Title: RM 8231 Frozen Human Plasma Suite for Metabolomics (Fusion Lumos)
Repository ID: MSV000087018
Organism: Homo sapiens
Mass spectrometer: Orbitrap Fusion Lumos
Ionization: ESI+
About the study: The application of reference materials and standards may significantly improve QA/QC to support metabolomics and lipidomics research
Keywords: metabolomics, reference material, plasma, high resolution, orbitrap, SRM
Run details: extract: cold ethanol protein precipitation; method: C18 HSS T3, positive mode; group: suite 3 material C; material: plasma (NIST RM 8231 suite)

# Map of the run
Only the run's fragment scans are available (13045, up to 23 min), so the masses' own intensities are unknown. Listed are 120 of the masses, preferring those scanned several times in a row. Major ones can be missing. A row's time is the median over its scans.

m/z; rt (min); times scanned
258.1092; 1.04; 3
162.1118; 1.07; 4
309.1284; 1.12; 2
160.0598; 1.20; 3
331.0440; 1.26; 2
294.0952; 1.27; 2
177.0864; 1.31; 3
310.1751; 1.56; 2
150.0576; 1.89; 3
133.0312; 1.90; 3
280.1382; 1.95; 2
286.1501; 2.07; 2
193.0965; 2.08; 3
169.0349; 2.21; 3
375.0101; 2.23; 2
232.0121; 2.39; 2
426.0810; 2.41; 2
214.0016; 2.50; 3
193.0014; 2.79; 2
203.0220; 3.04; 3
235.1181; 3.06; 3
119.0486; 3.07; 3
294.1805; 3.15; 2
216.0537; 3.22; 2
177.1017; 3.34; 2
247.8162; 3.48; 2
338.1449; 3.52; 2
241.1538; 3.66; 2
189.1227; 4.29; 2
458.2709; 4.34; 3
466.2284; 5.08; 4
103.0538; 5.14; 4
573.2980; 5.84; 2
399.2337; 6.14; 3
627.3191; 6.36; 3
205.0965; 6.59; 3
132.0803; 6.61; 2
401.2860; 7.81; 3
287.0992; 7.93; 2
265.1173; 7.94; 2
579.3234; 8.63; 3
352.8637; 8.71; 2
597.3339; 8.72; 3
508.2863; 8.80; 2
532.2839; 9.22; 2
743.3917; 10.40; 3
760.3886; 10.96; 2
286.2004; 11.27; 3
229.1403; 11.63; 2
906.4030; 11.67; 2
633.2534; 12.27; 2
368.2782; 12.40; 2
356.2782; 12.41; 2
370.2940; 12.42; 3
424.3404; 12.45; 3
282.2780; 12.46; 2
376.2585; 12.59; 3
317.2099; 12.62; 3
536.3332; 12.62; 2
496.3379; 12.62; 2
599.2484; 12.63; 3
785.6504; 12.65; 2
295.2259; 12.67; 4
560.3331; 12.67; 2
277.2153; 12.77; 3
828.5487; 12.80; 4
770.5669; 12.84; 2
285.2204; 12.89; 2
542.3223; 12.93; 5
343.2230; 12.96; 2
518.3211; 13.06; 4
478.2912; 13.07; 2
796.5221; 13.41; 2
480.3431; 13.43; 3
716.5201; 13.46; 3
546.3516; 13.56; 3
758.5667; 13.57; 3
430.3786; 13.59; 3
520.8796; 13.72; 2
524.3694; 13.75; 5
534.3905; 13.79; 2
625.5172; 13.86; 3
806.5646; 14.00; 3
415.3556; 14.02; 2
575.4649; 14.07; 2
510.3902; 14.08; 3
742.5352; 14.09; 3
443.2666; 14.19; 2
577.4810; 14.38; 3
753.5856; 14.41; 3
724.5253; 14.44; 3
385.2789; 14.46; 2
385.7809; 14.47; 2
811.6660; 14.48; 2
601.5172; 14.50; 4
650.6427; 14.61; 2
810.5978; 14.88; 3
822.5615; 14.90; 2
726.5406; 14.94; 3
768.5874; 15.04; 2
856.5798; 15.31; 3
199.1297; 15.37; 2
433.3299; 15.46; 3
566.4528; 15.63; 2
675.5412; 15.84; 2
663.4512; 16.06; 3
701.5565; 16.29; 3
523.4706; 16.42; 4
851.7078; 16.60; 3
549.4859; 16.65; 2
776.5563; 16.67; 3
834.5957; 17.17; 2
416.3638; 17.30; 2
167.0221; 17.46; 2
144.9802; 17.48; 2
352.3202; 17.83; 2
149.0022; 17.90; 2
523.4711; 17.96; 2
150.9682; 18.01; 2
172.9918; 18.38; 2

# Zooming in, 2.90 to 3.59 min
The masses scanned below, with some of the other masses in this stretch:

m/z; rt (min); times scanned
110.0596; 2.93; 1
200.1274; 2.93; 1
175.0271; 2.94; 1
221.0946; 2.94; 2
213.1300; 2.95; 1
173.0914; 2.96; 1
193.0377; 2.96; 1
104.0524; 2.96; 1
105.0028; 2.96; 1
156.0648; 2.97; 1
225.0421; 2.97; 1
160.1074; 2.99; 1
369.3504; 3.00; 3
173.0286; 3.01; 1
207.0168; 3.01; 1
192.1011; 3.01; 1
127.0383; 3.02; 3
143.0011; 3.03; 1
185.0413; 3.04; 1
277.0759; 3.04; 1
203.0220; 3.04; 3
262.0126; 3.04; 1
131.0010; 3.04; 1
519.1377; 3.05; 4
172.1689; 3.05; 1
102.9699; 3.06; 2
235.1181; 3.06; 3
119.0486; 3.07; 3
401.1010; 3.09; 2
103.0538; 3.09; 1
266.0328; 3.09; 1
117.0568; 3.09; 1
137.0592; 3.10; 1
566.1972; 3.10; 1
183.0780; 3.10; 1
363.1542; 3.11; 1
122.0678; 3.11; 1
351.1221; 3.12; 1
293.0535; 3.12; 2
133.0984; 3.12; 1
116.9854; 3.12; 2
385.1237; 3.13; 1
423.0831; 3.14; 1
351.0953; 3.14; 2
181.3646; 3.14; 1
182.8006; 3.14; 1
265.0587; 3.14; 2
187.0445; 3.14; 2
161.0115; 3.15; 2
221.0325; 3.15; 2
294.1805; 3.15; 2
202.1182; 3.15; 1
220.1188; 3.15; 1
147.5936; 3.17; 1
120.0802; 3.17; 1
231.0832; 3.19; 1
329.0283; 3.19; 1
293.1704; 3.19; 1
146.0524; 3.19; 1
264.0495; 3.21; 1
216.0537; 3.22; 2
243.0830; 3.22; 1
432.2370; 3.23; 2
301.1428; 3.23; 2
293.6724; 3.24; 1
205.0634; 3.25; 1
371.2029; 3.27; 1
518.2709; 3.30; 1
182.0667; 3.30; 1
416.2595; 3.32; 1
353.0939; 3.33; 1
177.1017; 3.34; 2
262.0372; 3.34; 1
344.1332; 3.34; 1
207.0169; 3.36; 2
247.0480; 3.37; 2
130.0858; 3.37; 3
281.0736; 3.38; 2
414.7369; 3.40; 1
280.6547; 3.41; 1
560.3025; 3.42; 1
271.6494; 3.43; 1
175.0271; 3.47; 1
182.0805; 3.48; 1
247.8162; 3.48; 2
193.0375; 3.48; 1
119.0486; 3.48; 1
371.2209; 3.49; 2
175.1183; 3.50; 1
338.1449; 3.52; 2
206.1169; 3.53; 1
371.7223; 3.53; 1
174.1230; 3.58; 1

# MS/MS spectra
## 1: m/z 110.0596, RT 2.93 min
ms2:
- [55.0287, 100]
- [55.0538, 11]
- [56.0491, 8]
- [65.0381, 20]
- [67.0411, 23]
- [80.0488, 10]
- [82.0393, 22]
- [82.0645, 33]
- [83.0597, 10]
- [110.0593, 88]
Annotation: C6H8NO+; most likely C6H7NO as [M+H]+. No structure assigned.

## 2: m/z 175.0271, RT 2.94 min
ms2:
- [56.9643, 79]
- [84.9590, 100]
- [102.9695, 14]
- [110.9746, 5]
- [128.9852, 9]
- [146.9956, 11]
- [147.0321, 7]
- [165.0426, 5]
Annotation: Probably not a sample metabolite as such: calcium adduct ion, CaC5H11O4+.

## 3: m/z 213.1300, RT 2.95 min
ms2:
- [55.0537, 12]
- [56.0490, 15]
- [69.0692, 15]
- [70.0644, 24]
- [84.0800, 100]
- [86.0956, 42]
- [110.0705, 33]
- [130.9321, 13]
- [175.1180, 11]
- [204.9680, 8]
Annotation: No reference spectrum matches. No confident formula. Small ions: 86.0956 C5H12N+, 84.0800 C5H10N+, 70.0644 C4H8N+, 69.0692 C5H9+, 56.0490 C3H6N+, 55.0537 C4H7+.

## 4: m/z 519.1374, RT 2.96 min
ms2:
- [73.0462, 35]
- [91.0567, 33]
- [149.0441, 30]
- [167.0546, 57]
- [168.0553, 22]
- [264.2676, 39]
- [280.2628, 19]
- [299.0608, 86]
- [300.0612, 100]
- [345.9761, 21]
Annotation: Reads as siloxane background ion. This scan alone may not settle the call.

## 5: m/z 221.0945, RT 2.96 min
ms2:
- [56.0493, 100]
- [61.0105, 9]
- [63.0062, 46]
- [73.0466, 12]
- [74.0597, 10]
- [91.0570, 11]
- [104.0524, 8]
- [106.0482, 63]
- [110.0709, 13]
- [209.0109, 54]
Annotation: C8H17N2O3S+; most likely C8H16N2O3S as [M+H]+. No structure assigned. Class: Carboxylic acids and derivatives. This scan alone may not settle the call.
Chance of each structure for C8H16N2O3S [M+H]+:
- H-Met-Ala-OH, CSCCC(N)C(=O)NC(C)C(=O)O: 0.39
- Alanyl-methionine, CSCCC(NC(=O)C(C)N)C(=O)O: 0.19
- none of these: 0.42
Peaks:
- 106.0482 = C3H8NO3+
- 104.0524 = C4H10NS+
- 91.0570 = C4H11S+
- 74.0597 = C3H8NO+
- 61.0105 = C2H5S+
- 56.0493 = C3H6N+

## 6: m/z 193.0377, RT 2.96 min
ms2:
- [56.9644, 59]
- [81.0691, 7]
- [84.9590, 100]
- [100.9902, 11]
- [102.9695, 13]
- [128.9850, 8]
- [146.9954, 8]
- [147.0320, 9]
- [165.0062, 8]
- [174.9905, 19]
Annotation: Probably not a sample metabolite as such: calcium adduct ion, CaC5H13O5+.

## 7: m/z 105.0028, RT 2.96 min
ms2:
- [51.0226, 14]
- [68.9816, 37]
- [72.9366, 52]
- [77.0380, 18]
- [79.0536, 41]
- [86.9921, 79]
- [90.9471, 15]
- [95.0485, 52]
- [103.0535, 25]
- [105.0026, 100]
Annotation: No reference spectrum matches. No confident formula. Neutral losses: H2O to 86.9921, 2 H2O to 68.9816.

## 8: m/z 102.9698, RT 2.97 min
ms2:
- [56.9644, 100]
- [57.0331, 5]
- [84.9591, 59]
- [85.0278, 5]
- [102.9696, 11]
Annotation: Probably not a sample metabolite as such: calcium adduct ion, CaCH3O3+.

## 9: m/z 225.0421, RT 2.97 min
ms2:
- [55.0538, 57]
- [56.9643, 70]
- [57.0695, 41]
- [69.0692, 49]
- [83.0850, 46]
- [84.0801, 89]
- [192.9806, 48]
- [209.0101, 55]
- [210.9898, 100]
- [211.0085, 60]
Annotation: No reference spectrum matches. No confident formula. Small ions: 83.0850 C6H11+, 69.0692 C5H9+, 57.0695 C4H9+, 55.0538 C4H7+.

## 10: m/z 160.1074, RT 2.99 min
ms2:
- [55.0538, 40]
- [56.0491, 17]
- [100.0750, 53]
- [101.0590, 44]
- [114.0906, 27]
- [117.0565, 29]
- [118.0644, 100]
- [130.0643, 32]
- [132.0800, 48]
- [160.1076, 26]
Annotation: Tentative composition C6H14N3O2+.

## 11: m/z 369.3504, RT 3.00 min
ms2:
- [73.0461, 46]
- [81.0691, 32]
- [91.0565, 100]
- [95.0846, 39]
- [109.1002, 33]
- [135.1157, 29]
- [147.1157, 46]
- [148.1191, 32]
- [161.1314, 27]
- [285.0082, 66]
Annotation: The ion is C27H45+. Class: Steroids and steroid derivatives. This scan alone may not settle the call.
Chance of each structure:
- Cholestan-3-One, CC(C)CCCC(C)C1CCC2C3CCC4CC(=O)CCC4(C)C3CCC12C as [M+H-H2O]+: 0.16
- 5-beta-cholestan-3-beta,6-beta-diol, CC(C)CCCC(C)C1CCC2C3CC(O)C4CC(O)CCC4(C)C3CCC12C as [M+H-2H2O]+: 0.06
- 5beta-cholestane-3alpha,7alpha-diol, CC(C)CCCC(C)C1CCC2C3C(O)CC4CC(O)CCC4(C)C3CCC12C as [M+H-2H2O]+: 0.06
- 5alpha-Hydroxycholesterol, CC(C)CCCC(C)C1CCC2C3CCC4(O)CC(O)CCC4(C)C3CCC12C as [M+H-2H2O]+: 0.05
- CC(C)CCCC(C)C1CCC2C3CCC4CC(O)CC(O)C4(C)C3CCC12C as [M+H-2H2O]+: 0.05
- none of these: 0.62
Peaks:
- 161.1314 = C12H17+
- 147.1157 = C11H15+
- 135.1157 = C10H15+
- 109.1002 = C8H13+
- 95.0846 = C7H11+
- 81.0691 = C6H9+

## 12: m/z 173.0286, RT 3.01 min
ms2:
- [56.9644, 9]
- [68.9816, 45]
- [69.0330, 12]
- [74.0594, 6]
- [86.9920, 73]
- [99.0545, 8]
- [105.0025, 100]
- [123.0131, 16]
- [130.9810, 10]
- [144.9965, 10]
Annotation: Probably not a sample metabolite as such: magnesium adduct ion, MgC5H9O5+.

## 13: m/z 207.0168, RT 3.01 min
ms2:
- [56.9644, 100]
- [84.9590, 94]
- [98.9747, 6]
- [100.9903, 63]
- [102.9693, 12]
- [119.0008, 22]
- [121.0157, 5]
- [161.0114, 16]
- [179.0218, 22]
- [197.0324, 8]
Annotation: Probably not a sample metabolite as such: calcium adduct ion, CaC5H11O6+.

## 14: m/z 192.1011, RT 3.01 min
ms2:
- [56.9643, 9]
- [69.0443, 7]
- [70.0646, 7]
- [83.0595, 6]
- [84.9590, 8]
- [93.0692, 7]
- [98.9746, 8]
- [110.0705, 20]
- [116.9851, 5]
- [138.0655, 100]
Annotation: Tentative composition C11H14NO2+. Another ion of the same compound would help confirm this.

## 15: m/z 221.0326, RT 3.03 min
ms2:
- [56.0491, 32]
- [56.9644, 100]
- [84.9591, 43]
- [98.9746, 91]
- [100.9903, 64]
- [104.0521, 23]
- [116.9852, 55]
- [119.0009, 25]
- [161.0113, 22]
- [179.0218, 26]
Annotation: Probably not a sample metabolite as such: calcium adduct ion, CaC6H13O6+.

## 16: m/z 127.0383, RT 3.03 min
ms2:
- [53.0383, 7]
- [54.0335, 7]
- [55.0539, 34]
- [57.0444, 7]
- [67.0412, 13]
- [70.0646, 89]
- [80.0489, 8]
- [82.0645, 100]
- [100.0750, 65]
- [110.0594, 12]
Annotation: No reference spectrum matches. No confident formula. Small ions: 57.0444 C2H5N2+, 55.0539 C4H7+, 54.0335 C3H4N+, 53.0383 C4H5+.

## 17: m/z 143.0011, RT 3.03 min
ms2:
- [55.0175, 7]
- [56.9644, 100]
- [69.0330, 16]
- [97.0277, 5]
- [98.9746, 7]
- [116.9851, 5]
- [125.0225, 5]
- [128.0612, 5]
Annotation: Probably not a sample metabolite as such: calcium adduct ion, CaC4H7O3+.

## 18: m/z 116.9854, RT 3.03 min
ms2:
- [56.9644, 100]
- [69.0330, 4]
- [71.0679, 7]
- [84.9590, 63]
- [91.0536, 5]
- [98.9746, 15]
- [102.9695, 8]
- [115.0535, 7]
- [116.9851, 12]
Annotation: Reads as inorganic or metal-containing ion.

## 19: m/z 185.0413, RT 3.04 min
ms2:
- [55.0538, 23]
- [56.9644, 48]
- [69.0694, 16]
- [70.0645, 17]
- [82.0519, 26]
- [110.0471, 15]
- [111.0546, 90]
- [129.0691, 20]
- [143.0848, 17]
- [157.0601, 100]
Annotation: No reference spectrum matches. No confident formula. Small ions: 111.0546 C5H7N2O+, 55.0538 C4H7+.

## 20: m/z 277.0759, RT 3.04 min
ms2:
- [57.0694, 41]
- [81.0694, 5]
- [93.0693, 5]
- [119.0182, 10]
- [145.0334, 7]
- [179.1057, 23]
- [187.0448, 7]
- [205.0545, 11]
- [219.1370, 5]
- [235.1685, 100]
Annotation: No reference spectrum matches. No confident formula. Small ions: 57.0694 C4H9+.

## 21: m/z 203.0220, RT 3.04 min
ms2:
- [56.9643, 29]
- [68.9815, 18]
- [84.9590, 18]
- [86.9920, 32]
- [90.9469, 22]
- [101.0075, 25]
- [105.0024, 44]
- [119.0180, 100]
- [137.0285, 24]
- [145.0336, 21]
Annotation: Probably not a sample metabolite as such: calcium adduct ion, CaC6H11O5+. This scan alone may not settle the call.

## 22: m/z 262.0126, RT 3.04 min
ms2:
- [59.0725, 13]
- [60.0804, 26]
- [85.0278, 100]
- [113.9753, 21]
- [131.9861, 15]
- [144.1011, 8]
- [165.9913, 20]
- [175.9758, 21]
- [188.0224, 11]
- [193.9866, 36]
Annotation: Probably not a sample metabolite as such: iron adduct ion, FeC8H14O6+.

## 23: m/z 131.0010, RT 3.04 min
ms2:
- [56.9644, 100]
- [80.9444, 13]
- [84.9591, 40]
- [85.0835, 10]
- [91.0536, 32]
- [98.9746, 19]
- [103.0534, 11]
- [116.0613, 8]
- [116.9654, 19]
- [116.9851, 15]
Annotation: Probably not a sample metabolite as such: calcium adduct ion, CaC3H7O3+.

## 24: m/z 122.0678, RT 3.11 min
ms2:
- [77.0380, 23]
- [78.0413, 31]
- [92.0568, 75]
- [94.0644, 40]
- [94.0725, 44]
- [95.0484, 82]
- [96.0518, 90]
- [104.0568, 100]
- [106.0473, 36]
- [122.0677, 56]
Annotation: The ion is C8H9O+. The selected precursor is its M+1 isotope peak.

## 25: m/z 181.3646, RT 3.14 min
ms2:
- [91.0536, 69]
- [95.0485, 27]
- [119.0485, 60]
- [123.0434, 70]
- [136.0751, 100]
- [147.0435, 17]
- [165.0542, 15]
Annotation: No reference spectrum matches. No confident formula.

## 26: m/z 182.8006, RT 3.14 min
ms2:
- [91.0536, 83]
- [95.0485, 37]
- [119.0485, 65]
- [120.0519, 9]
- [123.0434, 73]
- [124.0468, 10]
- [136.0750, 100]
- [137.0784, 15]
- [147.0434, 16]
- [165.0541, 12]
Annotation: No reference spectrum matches. No confident formula.

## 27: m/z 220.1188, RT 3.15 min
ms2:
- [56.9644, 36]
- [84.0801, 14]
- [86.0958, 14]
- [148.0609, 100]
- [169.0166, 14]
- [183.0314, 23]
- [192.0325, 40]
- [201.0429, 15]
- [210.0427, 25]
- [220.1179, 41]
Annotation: The ion is C10H14N5O+. This scan alone may not settle the call.

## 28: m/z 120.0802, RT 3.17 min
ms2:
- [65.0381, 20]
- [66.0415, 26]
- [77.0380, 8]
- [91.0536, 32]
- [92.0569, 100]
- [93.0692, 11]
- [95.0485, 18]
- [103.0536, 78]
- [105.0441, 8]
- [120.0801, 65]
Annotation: The ion is C8H10N+. This scan alone may not settle the call.

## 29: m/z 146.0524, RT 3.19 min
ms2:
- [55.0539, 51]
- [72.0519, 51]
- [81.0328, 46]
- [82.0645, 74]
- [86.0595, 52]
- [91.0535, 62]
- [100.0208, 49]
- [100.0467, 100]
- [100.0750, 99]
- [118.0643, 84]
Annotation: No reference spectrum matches. No confident formula. Neutral losses: CH2O2 to 100.0467, C2H2O3 to 72.0519.

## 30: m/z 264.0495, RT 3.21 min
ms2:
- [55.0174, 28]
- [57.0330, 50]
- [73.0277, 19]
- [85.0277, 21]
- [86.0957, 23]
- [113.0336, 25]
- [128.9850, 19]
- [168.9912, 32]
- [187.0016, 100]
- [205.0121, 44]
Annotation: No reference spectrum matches. Ranked ion formulas (unconfirmed): C12H10NO6+, score 0.60; C10H12F2NO3S+, score 0.13. If C12H10NO6+: fragments: 85.0277 C4H5O2+, 73.0277 C3H5O2+, 57.0330 C3H5O+, 55.0174 C3H3O+.

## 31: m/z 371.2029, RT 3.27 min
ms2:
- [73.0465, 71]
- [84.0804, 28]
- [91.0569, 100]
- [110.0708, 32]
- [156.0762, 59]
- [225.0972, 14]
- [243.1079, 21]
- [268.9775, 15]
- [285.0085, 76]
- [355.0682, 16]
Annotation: Reads as metal adduct ion.

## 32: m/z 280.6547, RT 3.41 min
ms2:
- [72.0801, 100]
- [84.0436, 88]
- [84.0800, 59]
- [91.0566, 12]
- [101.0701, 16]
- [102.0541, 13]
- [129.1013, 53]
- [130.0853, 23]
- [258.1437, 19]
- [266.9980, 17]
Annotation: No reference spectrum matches. No confident formula. Small ions: 72.0801 C4H10N+.

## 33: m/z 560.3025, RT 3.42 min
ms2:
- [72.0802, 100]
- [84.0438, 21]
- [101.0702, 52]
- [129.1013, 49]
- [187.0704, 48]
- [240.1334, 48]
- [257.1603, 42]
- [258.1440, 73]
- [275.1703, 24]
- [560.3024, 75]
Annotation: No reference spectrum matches. No confident formula. Small ions: 129.1013 C6H13N2O+, 101.0702 C4H9N2O+, 84.0438 C4H6NO+, 72.0802 C4H10N+.

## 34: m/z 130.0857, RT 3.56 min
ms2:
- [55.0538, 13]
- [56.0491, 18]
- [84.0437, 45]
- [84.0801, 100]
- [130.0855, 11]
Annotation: The ion is C6H12NO2+.
Peaks:
- 130.0855 = precursor
- 84.0801 = C5H10N+ (loss of CH2O2)
- 84.0437 = C4H6NO+ (loss of C2H6O)
- 56.0491 = C3H6N+ (loss of C3H6O2)
- 55.0538 = C4H7+ (loss of C2H5NO2)

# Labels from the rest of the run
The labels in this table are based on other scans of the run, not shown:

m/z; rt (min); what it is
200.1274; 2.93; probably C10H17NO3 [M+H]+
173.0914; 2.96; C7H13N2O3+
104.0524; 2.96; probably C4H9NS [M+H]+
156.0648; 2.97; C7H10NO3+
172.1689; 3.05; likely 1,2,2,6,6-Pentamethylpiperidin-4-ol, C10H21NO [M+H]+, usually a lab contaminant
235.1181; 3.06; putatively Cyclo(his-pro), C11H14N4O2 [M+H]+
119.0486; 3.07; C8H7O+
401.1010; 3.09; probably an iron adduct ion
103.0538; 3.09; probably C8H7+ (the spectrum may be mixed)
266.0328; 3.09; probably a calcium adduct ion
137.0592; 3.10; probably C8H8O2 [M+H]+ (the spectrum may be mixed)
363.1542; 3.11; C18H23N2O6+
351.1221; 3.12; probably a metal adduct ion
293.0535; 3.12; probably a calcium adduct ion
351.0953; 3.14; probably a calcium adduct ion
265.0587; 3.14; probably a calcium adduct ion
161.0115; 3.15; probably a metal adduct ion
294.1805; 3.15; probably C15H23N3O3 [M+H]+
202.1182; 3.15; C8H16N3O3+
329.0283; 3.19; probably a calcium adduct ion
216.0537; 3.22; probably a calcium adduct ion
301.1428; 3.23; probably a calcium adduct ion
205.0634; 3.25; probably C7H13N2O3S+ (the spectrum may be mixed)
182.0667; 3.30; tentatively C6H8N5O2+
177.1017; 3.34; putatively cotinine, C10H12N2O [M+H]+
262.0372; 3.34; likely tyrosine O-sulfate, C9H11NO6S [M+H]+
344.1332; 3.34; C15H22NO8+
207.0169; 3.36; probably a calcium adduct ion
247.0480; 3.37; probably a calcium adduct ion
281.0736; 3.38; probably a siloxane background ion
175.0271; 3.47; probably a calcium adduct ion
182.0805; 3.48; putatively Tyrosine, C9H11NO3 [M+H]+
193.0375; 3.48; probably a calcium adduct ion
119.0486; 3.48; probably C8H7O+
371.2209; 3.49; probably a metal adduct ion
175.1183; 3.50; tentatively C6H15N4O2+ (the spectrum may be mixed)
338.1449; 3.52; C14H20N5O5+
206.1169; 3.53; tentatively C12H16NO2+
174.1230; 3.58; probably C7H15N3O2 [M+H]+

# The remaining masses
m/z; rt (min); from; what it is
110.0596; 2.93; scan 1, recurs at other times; probably C6H7NO [M+H]+ (perhaps background, or a peak's tail)
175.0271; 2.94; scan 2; probably a calcium adduct ion
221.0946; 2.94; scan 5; probably C8H16N2O3S [M+H]+
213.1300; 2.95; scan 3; unassigned
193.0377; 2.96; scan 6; probably a calcium adduct ion
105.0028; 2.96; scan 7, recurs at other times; unassigned (perhaps background, or a peak's tail)
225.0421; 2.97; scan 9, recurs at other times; unassigned (perhaps background, or a peak's tail)
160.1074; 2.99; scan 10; tentatively C6H14N3O2+
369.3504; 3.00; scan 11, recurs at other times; probably C27H45+ (perhaps background, or a peak's tail)
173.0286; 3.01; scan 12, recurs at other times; probably a magnesium adduct ion (perhaps background, or a peak's tail)
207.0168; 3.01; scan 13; probably a calcium adduct ion
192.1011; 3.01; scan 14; tentatively C11H14NO2+
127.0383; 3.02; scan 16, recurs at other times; unassigned (perhaps background, or a peak's tail)
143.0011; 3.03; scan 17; probably a calcium adduct ion
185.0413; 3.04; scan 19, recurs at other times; unassigned (perhaps background, or a peak's tail)
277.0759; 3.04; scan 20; unassigned
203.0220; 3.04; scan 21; probably a calcium adduct ion
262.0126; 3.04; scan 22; probably an iron adduct ion
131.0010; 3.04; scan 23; probably a calcium adduct ion
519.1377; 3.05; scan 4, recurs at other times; probably a siloxane background ion (perhaps background, or a peak's tail)
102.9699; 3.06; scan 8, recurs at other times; probably a calcium adduct ion (perhaps background, or a peak's tail)
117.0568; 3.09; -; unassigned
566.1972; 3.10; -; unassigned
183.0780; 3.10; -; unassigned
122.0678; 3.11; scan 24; perhaps an isotope peak of C8H9O+
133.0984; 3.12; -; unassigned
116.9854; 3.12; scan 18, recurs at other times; probably an inorganic or metal-containing ion (perhaps background, or a peak's tail)
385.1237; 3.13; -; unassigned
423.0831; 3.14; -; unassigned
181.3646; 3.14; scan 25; unassigned
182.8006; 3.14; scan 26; unassigned
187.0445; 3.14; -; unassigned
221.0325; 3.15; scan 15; probably a calcium adduct ion
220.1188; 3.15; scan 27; probably C10H14N5O+
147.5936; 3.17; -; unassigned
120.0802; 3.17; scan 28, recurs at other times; probably C8H10N+ (perhaps background, or a peak's tail)
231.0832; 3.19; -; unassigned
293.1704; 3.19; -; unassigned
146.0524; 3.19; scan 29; unassigned
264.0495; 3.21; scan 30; unassigned
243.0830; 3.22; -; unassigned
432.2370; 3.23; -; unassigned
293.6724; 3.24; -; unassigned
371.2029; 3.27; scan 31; probably a metal adduct ion
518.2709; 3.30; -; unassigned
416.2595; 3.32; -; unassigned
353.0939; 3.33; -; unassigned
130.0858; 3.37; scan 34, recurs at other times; C6H12NO2+ (perhaps background, or a peak's tail)
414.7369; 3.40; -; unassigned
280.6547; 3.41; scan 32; unassigned
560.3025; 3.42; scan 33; unassigned
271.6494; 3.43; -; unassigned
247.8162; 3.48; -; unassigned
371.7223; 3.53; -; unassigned